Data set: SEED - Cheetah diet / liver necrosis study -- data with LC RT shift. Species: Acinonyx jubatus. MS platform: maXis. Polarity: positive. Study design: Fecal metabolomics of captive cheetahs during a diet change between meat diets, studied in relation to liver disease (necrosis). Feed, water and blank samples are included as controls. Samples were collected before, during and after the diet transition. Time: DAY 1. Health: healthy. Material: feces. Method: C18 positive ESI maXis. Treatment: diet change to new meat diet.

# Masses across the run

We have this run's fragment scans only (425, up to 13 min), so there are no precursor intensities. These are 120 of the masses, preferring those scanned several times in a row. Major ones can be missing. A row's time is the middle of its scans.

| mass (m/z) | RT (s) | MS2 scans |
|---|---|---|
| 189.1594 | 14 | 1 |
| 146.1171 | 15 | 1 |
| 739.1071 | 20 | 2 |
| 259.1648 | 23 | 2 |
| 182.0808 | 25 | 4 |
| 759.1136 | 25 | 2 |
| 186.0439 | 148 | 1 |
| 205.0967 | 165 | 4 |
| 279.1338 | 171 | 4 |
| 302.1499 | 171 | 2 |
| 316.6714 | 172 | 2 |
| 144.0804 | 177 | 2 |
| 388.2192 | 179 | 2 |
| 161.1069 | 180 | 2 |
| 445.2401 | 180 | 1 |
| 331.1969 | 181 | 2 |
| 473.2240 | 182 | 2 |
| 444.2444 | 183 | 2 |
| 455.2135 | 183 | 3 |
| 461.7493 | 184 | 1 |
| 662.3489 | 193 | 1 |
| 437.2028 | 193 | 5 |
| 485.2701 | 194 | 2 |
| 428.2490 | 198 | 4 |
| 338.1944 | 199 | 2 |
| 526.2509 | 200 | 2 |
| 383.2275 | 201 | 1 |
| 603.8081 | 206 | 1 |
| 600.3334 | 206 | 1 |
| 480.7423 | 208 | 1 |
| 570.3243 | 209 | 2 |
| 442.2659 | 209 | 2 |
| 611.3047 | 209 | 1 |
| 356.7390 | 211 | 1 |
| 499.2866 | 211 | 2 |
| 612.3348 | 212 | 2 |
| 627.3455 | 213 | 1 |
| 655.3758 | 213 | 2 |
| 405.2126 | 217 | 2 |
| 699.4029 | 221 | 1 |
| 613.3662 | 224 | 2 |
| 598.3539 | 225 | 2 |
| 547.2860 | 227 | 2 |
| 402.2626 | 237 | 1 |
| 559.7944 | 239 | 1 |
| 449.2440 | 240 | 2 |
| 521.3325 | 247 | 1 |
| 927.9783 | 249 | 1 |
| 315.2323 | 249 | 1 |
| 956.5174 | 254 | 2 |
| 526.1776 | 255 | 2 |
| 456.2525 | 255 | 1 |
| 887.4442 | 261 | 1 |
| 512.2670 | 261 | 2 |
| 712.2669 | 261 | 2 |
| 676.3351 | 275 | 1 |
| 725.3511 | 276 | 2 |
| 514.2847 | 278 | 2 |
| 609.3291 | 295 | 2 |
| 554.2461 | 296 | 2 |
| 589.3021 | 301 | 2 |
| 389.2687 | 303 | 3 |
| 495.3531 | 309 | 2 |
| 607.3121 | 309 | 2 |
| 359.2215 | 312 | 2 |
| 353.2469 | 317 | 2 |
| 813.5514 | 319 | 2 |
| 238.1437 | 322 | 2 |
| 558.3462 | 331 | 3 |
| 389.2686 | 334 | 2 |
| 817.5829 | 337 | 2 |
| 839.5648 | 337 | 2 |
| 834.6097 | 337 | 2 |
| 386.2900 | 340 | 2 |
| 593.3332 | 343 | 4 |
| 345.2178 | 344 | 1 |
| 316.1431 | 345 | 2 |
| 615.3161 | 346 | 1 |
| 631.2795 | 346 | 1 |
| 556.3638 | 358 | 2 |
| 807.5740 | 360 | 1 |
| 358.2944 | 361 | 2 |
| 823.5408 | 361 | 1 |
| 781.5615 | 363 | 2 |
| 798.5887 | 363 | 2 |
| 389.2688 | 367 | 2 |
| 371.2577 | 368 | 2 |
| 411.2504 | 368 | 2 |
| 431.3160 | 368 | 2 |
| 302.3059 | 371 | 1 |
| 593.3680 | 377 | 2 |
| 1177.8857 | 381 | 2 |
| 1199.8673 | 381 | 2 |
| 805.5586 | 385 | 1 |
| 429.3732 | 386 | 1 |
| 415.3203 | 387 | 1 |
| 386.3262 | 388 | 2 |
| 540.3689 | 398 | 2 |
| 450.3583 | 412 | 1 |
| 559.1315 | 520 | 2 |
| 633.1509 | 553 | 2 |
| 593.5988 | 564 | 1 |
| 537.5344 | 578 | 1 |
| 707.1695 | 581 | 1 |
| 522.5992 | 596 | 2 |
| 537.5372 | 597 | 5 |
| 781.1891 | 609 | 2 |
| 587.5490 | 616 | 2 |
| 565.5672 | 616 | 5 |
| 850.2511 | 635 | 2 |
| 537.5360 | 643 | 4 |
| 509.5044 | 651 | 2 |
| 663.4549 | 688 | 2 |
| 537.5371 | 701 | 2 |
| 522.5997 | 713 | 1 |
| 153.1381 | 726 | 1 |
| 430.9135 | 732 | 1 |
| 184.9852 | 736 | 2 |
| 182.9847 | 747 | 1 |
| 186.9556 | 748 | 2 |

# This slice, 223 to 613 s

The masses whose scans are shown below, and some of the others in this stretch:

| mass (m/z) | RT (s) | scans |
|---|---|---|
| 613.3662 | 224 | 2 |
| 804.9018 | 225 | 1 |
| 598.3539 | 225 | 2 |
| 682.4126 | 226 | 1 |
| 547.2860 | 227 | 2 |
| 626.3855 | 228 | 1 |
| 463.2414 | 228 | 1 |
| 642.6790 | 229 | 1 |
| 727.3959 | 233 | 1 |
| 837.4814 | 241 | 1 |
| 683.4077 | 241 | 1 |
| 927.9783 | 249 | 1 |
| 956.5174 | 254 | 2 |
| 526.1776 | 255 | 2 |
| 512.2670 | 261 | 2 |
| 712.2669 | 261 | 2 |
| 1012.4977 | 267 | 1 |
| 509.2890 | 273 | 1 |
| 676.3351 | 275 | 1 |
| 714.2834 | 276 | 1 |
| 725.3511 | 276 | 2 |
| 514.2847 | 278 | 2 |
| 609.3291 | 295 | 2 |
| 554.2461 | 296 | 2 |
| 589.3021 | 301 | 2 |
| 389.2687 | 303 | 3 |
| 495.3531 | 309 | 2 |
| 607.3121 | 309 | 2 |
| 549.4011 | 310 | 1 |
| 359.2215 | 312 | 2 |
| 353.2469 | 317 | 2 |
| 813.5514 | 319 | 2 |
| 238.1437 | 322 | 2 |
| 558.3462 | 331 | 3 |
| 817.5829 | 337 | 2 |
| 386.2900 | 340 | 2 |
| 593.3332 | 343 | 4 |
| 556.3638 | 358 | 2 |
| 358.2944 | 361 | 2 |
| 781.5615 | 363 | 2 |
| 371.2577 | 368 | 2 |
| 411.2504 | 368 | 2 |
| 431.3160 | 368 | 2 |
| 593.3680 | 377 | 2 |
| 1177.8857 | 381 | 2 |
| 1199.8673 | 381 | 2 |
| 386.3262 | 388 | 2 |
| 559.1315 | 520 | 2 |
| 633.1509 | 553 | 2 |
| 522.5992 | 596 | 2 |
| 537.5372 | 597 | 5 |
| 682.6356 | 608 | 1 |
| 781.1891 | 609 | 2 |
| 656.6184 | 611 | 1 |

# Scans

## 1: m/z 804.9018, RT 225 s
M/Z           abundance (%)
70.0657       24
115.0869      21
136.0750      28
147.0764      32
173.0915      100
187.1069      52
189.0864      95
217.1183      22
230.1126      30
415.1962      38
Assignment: Low-mass fragments fit 173.0915 C7H13N2O3+, 115.0869 C5H11N2O+, 70.0657 C4H8N+.

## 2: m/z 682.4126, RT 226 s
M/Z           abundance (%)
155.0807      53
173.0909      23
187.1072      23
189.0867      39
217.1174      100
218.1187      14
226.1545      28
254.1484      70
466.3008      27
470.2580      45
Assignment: Tentative composition C32H56N7O9+. (p = 0.58).
Fragment ions: 155.0807 C7H11N2O2+; 173.0909 C7H13N2O3+; 187.1072 C8H15N2O3+; 189.0867 C7H13N2O4+; 217.1174 C9H17N2O4+; 226.1545 C11H20N3O2+; 254.1484 C12H20N3O3+

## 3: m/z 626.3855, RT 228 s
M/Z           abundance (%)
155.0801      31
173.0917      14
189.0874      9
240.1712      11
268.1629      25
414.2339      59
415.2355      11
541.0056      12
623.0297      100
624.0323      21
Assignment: Low-mass fragments fit 173.0917 C7H13N2O3+.

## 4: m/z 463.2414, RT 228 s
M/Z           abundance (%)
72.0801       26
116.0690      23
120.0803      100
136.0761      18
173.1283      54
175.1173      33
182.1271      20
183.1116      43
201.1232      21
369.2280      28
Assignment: Low-mass fragments fit 136.0761 C8H10NO+, 120.0803 C8H10N+, 72.0801 C4H10N+.

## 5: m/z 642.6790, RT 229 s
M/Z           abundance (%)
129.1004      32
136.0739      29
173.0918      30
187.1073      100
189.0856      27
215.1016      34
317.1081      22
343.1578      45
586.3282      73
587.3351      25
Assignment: Low-mass fragments fit 173.0918 C7H13N2O3+.

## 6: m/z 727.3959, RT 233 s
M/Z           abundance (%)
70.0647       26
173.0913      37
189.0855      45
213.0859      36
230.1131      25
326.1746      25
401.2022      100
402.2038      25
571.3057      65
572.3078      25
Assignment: Low-mass fragments fit 173.0913 C7H13N2O3+, 70.0647 C4H8N+.

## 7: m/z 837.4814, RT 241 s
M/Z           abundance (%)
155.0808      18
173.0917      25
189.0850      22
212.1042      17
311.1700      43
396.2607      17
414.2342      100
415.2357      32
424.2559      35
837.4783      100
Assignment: Low-mass fragments fit 173.0917 C7H13N2O3+.

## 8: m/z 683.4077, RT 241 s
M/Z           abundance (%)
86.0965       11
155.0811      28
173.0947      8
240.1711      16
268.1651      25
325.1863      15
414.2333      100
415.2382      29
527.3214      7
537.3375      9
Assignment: Likely formula C31H54N8O9 ([M+H]+, ion C31H55N8O9+). (p = 0.85).
Fragment ions: 86.0965 C5H12N+; 155.0811 C7H11N2O2+; 173.0947 C12H13O+; 268.1651 C13H22N3O3+; 414.2333 C18H32N5O6+; 537.3375 C26H45N6O6+

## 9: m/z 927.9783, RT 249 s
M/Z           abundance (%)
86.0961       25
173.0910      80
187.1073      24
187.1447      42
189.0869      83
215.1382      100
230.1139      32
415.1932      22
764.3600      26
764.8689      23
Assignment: Low-mass fragments fit 173.0910 C7H13N2O3+, 86.0961 C5H12N+.

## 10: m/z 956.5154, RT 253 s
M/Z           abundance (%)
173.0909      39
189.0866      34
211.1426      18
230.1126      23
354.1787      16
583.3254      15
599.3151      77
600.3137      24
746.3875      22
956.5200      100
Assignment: Low-mass fragments fit 173.0909 C7H13N2O3+.

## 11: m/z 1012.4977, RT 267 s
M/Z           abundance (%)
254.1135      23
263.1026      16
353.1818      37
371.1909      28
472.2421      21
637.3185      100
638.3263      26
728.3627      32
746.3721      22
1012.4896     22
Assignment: Likely formula C48H69N9O15 ([M+H]+, ion C48H70N9O15+). (p = 0.80)

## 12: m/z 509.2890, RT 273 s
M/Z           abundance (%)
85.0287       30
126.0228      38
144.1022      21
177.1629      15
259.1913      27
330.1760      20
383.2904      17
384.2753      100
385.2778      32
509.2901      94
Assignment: Likely formula C23H44N2O8S ([M+H]+, ion C23H45N2O8S+). (p = 0.89). Class: Fatty Acyls.
Fragment ions: 85.0287 C4H5O2+; 144.1022 C7H14NO2+; 177.1629 C13H21+; 259.1913 C17H25NO+•; 330.1760 C15H26N2O6+•; 383.2904 C21H39N2O4+; 384.2753 C21H38NO5+; 509.2901 C23H45N2O8S+ (precursor)
Structure candidates for C23H44N2O8S [M+H]+, most likely first: C[N+](C)(C)CC(CC(=O)[O-])OC(=O)CCCCCCCCCCCCC(=O)NCCS(=O)(=O)O (in silico), p=23%; other, p=77%

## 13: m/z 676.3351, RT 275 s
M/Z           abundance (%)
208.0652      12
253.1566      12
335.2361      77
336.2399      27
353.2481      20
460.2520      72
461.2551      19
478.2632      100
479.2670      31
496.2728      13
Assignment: Likely formula C32H53NO12S ([M+H]+, ion C32H54NO12S+). (p = 0.83). Class: Steroids and steroid derivatives.
Fragment ions: 335.2361 C24H31O+; 460.2520 C22H38NO9+

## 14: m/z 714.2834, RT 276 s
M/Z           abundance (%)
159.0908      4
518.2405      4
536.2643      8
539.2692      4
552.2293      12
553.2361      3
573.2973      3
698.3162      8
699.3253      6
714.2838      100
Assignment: Mass differences fit C6H10O5 to 552.2293. Low-mass fragments fit 159.0908 C10H11N2+.

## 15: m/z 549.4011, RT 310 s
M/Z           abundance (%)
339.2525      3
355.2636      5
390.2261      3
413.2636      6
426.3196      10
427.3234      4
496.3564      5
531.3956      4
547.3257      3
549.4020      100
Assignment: Tentative composition C30H53N4O5+.

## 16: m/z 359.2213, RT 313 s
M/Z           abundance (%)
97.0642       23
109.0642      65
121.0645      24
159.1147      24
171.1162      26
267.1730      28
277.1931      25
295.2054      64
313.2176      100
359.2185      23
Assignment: Likely formula C22H30O4 ([M+H]+, ion C22H31O4+). (p = 0.95).
Fragment ions: 97.0642 C6H9O+; 109.0642 C7H9O+; 121.0645 C8H9O+; 171.1162 C13H15+; 267.1730 C19H23O+ (C3H8O3 lost); 277.1931 C21H25+; 295.2054 C21H27O+ (CH2O2 + H2O lost); 359.2185 C22H31O4+ (precursor)
Structure candidates for C22H30O4 [M+H]+, most likely first: CC(=O)C1(OC=O)CCC2C3CCC4=CC(=O)CCC4(C)C3CCC21C, p=4%; CC1CC2C3CCC4=CC(=O)CCC4(C)C3CCC2(C)C1C(=O)C(=O)O, p=4%; 3-hydroxy-9-oxo-9,10-seco-23,24-bisnor-1,3,5-cholatrienoate, Cc1ccc(O)cc1CCC1C(=O)CCC2(C)C(C(C)C(=O)O)CCC12, p=3%; CC(C(=O)O)C1CCC2C3CCC4=CC(=O)CCC4(C)C3CC(=O)C12C (in silico), p=3%; other, p=86%

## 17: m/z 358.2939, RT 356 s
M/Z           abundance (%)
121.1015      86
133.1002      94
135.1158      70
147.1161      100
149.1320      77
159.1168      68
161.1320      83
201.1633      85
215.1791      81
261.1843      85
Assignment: Tentative composition C20H40NO4+. A better scan would help confirm this. (p = 0.65).
Fragment ions: 121.1015 C9H13+; 133.1002 C10H13+; 135.1158 C10H15+; 147.1161 C11H15+; 149.1320 C11H17+; 159.1168 C12H15+; 161.1320 C12H17+

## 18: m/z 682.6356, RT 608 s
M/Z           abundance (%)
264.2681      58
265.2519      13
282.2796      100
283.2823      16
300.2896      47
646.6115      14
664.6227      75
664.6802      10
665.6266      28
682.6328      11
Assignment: Tentatively the lipid Cer 42:1;O4 (C42H83NO5, [M+H]+). (p = 0.51).
Fragment ions: 264.2681 C18H34N+; 265.2519 C18H33O+; 282.2796 C18H36NO+; 300.2896 C18H38NO2+; 646.6115 C42H80NO3+ (2 H2O lost); 664.6227 C42H82NO4+ (H2O lost); 682.6328 C42H84NO5+ (precursor)

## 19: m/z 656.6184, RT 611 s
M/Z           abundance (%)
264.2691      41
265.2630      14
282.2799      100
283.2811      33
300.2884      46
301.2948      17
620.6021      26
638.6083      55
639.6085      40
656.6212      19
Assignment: Composition C40H82NO5+; not identified further. A better scan would help confirm this.

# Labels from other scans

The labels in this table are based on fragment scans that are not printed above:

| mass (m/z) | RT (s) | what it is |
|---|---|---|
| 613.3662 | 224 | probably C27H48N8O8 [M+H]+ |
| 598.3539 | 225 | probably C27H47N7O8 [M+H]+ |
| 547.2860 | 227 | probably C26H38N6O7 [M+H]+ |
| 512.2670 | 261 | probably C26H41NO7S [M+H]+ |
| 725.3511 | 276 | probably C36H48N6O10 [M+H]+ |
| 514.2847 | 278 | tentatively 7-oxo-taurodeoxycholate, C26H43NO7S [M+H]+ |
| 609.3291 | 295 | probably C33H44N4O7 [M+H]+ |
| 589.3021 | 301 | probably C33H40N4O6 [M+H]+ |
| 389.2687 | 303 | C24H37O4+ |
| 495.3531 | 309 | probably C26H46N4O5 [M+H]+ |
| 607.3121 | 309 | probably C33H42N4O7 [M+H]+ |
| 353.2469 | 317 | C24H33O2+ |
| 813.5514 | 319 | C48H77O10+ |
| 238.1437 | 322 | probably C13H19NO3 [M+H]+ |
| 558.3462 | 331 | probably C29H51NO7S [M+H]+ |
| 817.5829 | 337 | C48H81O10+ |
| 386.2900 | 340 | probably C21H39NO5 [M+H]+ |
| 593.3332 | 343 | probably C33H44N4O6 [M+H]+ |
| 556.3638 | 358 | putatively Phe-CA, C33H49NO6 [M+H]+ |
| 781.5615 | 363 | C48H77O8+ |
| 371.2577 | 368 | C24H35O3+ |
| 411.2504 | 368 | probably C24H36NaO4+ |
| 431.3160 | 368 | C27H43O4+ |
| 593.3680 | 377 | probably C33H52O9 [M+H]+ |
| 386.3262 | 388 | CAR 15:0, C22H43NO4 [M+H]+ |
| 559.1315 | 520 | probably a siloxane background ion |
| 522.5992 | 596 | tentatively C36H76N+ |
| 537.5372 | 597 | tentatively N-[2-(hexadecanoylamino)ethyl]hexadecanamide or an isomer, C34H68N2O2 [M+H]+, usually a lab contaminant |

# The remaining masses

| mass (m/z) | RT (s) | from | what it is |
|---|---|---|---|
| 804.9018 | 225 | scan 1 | no label |
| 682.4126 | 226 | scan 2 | tentatively C32H56N7O9+ |
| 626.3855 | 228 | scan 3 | no label |
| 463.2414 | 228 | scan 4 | no label |
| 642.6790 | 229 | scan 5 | no label |
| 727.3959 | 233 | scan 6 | no label |
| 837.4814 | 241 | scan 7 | no label |
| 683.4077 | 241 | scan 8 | probably C31H54N8O9 [M+H]+ |
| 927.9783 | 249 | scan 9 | no label |
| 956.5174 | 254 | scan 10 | no label |
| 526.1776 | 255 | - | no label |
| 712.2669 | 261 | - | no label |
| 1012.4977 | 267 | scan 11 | probably C48H69N9O15 [M+H]+ |
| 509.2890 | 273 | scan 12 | probably C23H44N2O8S [M+H]+ |
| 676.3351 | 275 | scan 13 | probably C32H53NO12S [M+H]+ |
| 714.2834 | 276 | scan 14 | no label |
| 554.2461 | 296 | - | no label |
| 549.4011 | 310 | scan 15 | tentatively C30H53N4O5+ |
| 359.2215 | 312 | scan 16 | probably C22H30O4 [M+H]+ |
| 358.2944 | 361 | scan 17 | tentatively C20H40NO4+ |
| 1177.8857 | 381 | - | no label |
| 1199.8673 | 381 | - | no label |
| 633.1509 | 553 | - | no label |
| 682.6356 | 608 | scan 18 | tentatively Cer 42:1;O4, C42H83NO5 [M+H]+ |
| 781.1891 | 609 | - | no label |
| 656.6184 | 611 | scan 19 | probably C40H82NO5+ |